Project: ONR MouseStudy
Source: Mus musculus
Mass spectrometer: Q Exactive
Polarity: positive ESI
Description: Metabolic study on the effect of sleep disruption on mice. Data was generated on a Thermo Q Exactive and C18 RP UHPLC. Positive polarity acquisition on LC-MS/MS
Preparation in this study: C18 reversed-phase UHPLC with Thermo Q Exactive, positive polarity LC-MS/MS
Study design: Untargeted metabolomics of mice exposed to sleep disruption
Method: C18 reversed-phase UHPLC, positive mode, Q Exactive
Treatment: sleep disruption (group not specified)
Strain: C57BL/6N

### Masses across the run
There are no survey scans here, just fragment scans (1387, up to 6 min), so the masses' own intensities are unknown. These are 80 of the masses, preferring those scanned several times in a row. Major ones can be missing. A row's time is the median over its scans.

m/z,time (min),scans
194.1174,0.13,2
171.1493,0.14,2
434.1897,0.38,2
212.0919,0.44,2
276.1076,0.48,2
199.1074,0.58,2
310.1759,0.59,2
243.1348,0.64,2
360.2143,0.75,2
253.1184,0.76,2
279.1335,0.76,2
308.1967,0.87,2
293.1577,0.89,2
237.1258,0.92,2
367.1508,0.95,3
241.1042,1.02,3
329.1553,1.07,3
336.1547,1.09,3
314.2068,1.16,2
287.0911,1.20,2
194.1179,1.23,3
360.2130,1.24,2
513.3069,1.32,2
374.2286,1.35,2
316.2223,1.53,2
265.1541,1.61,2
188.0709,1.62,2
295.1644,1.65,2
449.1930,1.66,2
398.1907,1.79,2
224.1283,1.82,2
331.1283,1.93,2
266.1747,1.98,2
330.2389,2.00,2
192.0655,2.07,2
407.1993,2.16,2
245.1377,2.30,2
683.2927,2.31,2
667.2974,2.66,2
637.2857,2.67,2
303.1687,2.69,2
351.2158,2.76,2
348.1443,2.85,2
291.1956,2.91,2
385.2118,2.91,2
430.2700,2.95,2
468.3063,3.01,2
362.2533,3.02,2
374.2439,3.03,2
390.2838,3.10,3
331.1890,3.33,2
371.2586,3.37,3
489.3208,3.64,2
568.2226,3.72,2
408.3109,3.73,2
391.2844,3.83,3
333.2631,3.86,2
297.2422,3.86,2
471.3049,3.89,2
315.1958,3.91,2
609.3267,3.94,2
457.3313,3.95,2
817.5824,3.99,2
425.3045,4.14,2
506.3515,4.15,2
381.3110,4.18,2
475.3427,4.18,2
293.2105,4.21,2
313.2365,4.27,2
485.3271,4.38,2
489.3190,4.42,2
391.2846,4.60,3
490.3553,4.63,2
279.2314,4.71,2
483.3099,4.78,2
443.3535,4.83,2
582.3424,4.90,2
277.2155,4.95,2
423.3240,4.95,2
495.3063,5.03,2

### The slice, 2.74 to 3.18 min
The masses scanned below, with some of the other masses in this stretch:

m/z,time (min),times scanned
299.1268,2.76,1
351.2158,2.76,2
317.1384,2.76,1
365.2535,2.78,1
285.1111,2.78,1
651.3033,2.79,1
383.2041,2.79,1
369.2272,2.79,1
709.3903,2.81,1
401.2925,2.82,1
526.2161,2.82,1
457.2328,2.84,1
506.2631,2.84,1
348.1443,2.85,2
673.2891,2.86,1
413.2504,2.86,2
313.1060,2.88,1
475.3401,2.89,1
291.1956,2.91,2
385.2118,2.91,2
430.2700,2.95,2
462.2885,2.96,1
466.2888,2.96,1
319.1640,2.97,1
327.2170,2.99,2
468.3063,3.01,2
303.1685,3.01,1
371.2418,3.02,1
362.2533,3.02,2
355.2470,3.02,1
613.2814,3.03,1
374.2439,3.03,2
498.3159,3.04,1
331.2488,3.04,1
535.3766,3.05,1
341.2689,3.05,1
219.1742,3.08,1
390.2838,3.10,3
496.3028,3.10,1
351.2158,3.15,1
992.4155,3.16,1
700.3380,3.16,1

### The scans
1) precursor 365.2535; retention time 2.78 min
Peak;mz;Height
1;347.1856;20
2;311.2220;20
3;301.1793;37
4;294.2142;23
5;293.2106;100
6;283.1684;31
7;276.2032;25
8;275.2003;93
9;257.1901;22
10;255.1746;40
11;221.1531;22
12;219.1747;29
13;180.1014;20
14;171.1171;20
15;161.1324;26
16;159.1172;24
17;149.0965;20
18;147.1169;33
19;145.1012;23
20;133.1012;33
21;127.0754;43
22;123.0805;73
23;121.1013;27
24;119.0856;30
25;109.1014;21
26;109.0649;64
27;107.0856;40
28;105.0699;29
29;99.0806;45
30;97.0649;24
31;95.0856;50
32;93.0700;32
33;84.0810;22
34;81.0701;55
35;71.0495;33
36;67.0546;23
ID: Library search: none. No confident formula. Losses from the precursor: 3 H2O to 311.2220. Low-mass fragments fit 147.1169 C11H15+, 107.0856 C8H11+, 95.0856 C7H11+, 81.0701 C6H9+, 71.0495 C4H7O+.

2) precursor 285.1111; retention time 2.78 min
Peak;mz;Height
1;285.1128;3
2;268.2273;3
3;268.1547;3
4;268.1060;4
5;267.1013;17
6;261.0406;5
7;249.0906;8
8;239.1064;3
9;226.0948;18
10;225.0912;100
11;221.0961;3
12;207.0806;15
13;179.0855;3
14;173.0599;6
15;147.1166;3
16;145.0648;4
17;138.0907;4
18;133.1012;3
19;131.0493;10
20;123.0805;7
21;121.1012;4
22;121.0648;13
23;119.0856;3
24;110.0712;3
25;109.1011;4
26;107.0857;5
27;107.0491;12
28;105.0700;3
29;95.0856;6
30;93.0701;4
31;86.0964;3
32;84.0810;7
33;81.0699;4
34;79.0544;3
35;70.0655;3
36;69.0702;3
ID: Tentative composition C15H18NaO4+. Another ion of the same compound would help confirm this.

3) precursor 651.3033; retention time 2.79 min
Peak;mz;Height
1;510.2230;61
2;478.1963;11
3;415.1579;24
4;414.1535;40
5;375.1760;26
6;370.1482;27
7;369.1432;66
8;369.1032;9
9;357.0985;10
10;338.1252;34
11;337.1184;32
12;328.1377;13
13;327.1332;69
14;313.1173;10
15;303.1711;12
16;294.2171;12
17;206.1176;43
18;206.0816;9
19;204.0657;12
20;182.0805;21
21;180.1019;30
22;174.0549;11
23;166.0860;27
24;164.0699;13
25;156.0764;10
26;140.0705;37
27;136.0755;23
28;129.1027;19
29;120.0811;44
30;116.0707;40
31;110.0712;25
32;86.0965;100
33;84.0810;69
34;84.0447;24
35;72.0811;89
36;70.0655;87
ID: Likely formula C34H42N4O9 ([M+H]+, ion C34H43N4O9+). A better scan would help confirm this.
Ranked candidates for C34H42N4O9 [M+H]+: COC(=O)C1C(=O)c2c([nH]c(CC3NC(=O)C(C)=C3CCO)c2C)C1c1[nH]c(CC2NC(=O)C(CCO)=C2C)c(C)c1CCC(=O)O (in silico) (12%); something else (88%)

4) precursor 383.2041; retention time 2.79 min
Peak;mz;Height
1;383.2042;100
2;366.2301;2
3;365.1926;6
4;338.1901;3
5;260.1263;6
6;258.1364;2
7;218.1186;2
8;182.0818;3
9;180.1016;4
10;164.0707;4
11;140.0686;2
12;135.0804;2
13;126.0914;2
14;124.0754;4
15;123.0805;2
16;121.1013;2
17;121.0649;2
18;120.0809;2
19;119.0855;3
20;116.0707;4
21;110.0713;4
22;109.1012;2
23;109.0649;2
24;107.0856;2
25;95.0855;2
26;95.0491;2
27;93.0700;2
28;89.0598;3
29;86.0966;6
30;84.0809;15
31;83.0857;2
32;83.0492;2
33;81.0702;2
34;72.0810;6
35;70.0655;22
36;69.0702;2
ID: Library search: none. No confident formula. Losses from the precursor: H2O to 365.1926. Low-mass fragments fit 116.0707 C5H10NO2+, 86.0966 C5H12N+, 84.0809 C5H10N+, 72.0810 C4H10N+, 70.0655 C4H8N+.

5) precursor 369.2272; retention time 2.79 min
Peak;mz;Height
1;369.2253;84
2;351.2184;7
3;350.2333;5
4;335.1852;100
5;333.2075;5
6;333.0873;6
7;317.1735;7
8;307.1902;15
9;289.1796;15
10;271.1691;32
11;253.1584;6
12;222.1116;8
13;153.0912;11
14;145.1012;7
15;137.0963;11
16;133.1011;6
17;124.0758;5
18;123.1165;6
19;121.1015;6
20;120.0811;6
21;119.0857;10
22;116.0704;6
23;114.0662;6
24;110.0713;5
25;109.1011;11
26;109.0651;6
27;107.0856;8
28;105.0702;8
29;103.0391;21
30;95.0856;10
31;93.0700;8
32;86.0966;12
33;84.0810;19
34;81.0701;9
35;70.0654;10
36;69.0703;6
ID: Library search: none. No confident formula. Low-mass fragments fit 109.1011 C8H13+, 103.0391 C4H7O3+, 86.0966 C5H12N+, 84.0810 C5H10N+, 70.0654 C4H8N+.

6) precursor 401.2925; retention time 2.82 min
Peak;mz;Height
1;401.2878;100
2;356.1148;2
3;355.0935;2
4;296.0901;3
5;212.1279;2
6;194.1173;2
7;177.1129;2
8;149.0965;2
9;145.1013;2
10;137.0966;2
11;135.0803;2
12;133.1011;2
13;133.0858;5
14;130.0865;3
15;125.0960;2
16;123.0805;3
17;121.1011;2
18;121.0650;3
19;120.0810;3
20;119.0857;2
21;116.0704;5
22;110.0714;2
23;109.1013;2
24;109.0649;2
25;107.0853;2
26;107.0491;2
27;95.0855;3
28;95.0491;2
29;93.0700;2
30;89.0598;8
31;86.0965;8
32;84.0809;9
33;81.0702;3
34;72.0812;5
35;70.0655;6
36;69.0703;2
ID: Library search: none. No confident formula. Low-mass fragments fit 89.0598 C4H9O2+, 86.0965 C5H12N+, 84.0809 C5H10N+, 72.0812 C4H10N+, 70.0655 C4H8N+.

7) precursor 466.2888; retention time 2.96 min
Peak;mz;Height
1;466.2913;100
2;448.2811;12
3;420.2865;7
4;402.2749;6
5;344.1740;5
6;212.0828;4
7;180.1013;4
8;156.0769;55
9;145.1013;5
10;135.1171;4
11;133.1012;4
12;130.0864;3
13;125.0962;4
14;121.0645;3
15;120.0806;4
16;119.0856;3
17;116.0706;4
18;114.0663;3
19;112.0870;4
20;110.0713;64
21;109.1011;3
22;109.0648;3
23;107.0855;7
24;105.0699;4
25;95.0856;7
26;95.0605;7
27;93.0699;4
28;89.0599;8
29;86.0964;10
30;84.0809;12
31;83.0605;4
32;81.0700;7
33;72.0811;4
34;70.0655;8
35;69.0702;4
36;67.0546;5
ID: Tentative composition C24H40N3O6+. A better scan would help confirm this.

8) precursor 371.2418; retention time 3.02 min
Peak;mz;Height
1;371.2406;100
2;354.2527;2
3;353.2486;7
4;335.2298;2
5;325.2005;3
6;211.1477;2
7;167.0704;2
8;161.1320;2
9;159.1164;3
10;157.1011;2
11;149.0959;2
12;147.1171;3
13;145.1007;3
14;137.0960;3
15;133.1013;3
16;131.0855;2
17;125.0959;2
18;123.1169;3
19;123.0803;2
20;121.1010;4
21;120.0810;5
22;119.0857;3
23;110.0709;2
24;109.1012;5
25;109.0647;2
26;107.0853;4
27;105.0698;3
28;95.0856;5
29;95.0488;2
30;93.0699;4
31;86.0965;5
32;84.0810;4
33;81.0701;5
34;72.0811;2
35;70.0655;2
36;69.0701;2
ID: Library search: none. No confident formula. Losses from the precursor: C2H6O to 325.2005. Low-mass fragments fit 120.0810 C8H10N+, 109.1012 C8H13+, 95.0856 C7H11+, 86.0965 C5H12N+, 81.0701 C6H9+.

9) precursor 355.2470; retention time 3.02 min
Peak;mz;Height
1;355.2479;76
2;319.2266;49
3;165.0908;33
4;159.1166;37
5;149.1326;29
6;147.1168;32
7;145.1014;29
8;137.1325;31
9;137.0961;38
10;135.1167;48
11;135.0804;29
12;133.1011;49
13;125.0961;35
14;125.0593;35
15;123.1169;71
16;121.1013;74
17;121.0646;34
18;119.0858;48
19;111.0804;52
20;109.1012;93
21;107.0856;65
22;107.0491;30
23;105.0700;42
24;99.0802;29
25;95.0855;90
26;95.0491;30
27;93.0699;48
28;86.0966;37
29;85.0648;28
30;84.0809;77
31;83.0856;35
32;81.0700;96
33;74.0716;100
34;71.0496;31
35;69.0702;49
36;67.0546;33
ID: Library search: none. No confident formula. Losses from the precursor: 2 H2O to 319.2266. Low-mass fragments fit 109.1012 C8H13+, 95.0855 C7H11+, 84.0809 C5H10N+, 81.0700 C6H9+, 74.0716 C2H8N3+.

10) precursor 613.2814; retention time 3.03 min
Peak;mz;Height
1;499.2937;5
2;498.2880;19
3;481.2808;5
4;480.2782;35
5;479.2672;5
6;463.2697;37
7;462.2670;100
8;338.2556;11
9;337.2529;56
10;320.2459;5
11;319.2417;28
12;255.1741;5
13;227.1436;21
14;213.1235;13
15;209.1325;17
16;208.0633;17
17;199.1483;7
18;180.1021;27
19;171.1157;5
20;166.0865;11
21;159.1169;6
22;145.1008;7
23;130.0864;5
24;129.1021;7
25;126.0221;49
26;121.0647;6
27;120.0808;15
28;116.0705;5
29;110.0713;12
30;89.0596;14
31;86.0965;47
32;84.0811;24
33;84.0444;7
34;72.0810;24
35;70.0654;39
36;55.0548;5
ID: Assigned product ions: 480.2782 C22H42NO10+, 180.1021 C10H14NO2+, 126.0221 C2H8NO3S+, 86.0965 C5H12N+, 84.0811 C5H10N+, 70.0654 C4H8N+. Tentatively 3-Sulfocholyltaurine, CC(CCC(=O)NCCS(=O)(=O)O)C1CCC2C3C(O)CC4CC(OS(=O)(=O)O)CCC4(C)C3CC(O)C12C or a related isomer (C26H45NO10S2, [M+NH4]+). Likely class: Steroids and steroid derivatives.
Ranked candidates for C26H45NO10S2 [M+NH4]+: 3-Sulfocholyltaurine, CC(CCC(=O)NCCS(=O)(=O)O)C1CCC2C3C(O)CC4CC(OS(=O)(=O)O)CCC4(C)C3CC(O)C12C (39%); CC(CCC(=O)NCCS(=O)(=O)O)C1CCC2C3C(OS(=O)(=O)O)CC4CC(O)CCC4(C)C3CC(O)C12C (4%); something else (57%)

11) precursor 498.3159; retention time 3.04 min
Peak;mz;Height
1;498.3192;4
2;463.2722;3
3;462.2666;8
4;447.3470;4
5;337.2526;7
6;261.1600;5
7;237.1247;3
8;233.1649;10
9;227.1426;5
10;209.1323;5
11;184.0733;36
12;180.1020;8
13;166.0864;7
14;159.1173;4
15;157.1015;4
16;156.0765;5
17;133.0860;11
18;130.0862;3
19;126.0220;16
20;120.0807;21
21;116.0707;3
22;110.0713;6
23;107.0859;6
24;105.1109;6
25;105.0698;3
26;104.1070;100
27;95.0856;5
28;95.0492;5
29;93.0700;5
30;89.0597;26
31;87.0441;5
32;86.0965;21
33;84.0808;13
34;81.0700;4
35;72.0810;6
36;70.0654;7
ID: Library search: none. No confident formula. Low-mass fragments fit 120.0807 C8H10N+, 104.1070 C5H14NO+, 89.0597 C4H9O2+, 86.0965 C5H12N+, 84.0808 C5H10N+.

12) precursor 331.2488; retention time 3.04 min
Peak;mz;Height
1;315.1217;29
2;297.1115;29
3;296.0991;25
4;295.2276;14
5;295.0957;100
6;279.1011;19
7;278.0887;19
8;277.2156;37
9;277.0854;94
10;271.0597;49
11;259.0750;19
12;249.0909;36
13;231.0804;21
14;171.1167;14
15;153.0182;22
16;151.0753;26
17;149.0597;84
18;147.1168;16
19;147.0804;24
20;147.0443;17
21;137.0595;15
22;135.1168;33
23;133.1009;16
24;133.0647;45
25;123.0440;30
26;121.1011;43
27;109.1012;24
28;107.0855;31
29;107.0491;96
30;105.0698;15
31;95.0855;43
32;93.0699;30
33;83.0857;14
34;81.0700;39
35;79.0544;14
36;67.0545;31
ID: Tentative composition C18H35O5+.

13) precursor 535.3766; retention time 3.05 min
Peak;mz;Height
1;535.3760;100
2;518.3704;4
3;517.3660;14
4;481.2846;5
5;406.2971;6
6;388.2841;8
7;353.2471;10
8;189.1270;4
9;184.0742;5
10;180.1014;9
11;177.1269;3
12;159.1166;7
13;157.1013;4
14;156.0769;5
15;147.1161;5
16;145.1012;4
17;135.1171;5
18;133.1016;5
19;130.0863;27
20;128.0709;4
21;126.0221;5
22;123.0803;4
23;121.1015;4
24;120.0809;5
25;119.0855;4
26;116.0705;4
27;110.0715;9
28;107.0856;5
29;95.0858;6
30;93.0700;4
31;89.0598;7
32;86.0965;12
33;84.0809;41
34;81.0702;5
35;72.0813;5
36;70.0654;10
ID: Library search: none. No confident formula. Losses from the precursor: H2O to 517.3660. Low-mass fragments fit 159.1166 C12H15+, 89.0598 C4H9O2+, 86.0965 C5H12N+, 84.0809 C5H10N+, 70.0654 C4H8N+.

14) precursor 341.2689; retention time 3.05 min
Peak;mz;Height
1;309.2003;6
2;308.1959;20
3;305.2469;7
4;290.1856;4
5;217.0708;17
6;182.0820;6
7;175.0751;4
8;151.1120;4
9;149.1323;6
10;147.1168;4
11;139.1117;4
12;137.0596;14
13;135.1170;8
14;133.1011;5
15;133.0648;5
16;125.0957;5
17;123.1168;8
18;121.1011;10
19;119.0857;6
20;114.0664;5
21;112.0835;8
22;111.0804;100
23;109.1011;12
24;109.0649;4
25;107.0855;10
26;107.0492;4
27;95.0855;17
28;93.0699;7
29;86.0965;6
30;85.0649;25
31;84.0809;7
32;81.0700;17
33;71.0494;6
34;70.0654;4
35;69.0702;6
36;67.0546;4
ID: Fragment formulas: 111.0804 C7H11O+, 85.0649 C5H9O+. Likely formula C20H36O4 ([M+H]+, ion C20H37O4+).

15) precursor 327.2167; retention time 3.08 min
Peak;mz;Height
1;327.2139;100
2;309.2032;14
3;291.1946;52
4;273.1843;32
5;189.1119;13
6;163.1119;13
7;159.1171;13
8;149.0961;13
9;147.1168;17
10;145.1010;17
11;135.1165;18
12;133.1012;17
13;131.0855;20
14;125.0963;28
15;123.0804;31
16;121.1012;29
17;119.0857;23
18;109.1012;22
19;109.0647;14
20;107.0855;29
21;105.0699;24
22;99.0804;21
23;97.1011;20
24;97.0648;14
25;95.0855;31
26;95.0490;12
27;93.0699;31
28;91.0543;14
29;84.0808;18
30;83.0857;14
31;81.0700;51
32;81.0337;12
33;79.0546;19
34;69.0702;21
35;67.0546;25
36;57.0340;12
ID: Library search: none. No confident formula. Losses from the precursor: 2 H2O to 291.1946, 3 H2O to 273.1843. Low-mass fragments fit 107.0855 C8H11+, 95.0855 C7H11+, 93.0699 C7H9+, 81.0700 C6H9+, 67.0546 C5H7+.

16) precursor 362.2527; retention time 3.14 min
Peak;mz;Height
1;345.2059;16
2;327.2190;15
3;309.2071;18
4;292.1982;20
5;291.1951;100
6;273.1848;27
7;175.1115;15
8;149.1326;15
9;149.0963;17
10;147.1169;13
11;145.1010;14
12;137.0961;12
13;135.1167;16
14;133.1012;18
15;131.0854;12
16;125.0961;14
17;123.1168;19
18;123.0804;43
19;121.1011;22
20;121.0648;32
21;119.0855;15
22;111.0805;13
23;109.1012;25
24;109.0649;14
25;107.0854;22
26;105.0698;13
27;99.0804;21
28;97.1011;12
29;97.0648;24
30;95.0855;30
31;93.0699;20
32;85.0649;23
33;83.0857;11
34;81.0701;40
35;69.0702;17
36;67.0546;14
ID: Fragments: 291.1951 C18H27O3+, 123.0804 C8H11O+, 81.0701 C6H9+. Likely formula C18H32O6 ([M+NH4]+, ion C18H36NO6+).
Ranked candidates for C18H32O6 [M+NH4]+: delta14-10-PhytoF, CCC(O)C=CC1OC(C(O)CCCCCCCC(=O)O)CC1O (12%); delta14-9-PhytoF, CCC(O)C=CC(O)C1CC(O)C(CCCCCCCC(=O)O)O1 (6%); FA 18:2+4O, CCC(O)C1CC(O)C(C=CC(O)CCCCCCCC(=O)O)O1 (6%); delta10-13-PhytoF, CCC1OC(C(O)C=CC(O)CCCCCCCC(=O)O)CC1O (5%); something else (71%)

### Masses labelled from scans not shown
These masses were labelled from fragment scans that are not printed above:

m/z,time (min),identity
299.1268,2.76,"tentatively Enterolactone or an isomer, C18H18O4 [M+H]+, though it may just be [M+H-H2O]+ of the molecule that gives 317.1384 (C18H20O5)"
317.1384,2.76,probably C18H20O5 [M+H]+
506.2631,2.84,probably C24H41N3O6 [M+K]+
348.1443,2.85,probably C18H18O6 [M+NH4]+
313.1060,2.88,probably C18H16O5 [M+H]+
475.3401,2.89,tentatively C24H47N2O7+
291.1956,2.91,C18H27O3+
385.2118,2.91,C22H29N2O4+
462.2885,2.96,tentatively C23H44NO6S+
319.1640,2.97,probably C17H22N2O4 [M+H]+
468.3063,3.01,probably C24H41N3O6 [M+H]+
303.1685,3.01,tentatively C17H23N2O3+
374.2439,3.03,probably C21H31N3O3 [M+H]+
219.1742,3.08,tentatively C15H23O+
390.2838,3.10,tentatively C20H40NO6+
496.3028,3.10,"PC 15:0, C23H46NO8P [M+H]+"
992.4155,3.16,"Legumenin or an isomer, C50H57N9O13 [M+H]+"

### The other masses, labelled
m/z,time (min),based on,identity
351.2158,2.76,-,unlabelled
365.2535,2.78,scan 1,unlabelled
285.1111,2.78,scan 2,tentatively C15H18NaO4+
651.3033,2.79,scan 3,probably C34H42N4O9 [M+H]+
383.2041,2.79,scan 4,unlabelled
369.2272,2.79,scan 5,unlabelled
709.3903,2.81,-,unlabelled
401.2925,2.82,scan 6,unlabelled
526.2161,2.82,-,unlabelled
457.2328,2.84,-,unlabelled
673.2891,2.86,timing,probably [M+Na]+ of the molecule that gives 651.3033 (C34H42N4O9)
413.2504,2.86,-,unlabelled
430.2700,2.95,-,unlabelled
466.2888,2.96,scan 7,tentatively C24H40N3O6+
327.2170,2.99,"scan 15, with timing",probably [M+H-H2O]+ of the molecule that gives 362.2533 (C18H32O6)
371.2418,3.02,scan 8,unlabelled
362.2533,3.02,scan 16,probably C18H32O6 [M+NH4]+
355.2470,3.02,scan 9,unlabelled
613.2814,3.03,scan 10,"tentatively 3-Sulfocholyltaurine or an isomer, C26H45NO10S2 [M+NH4]+"
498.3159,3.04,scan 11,unlabelled
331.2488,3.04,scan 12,tentatively C18H35O5+
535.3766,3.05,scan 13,unlabelled
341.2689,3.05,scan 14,probably C20H36O4 [M+H]+
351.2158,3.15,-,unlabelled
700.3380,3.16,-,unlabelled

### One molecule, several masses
- At 2.79 min, 2 masses probably come from one molecule, C34H42N4O9: 651.3033 [M+H]+ and 673.2891 [M+Na]+.
- At 3.02 min, 2 masses probably come from one molecule, C18H32O6: 362.2533 [M+NH4]+ and 327.2170 [M+H-H2O]+.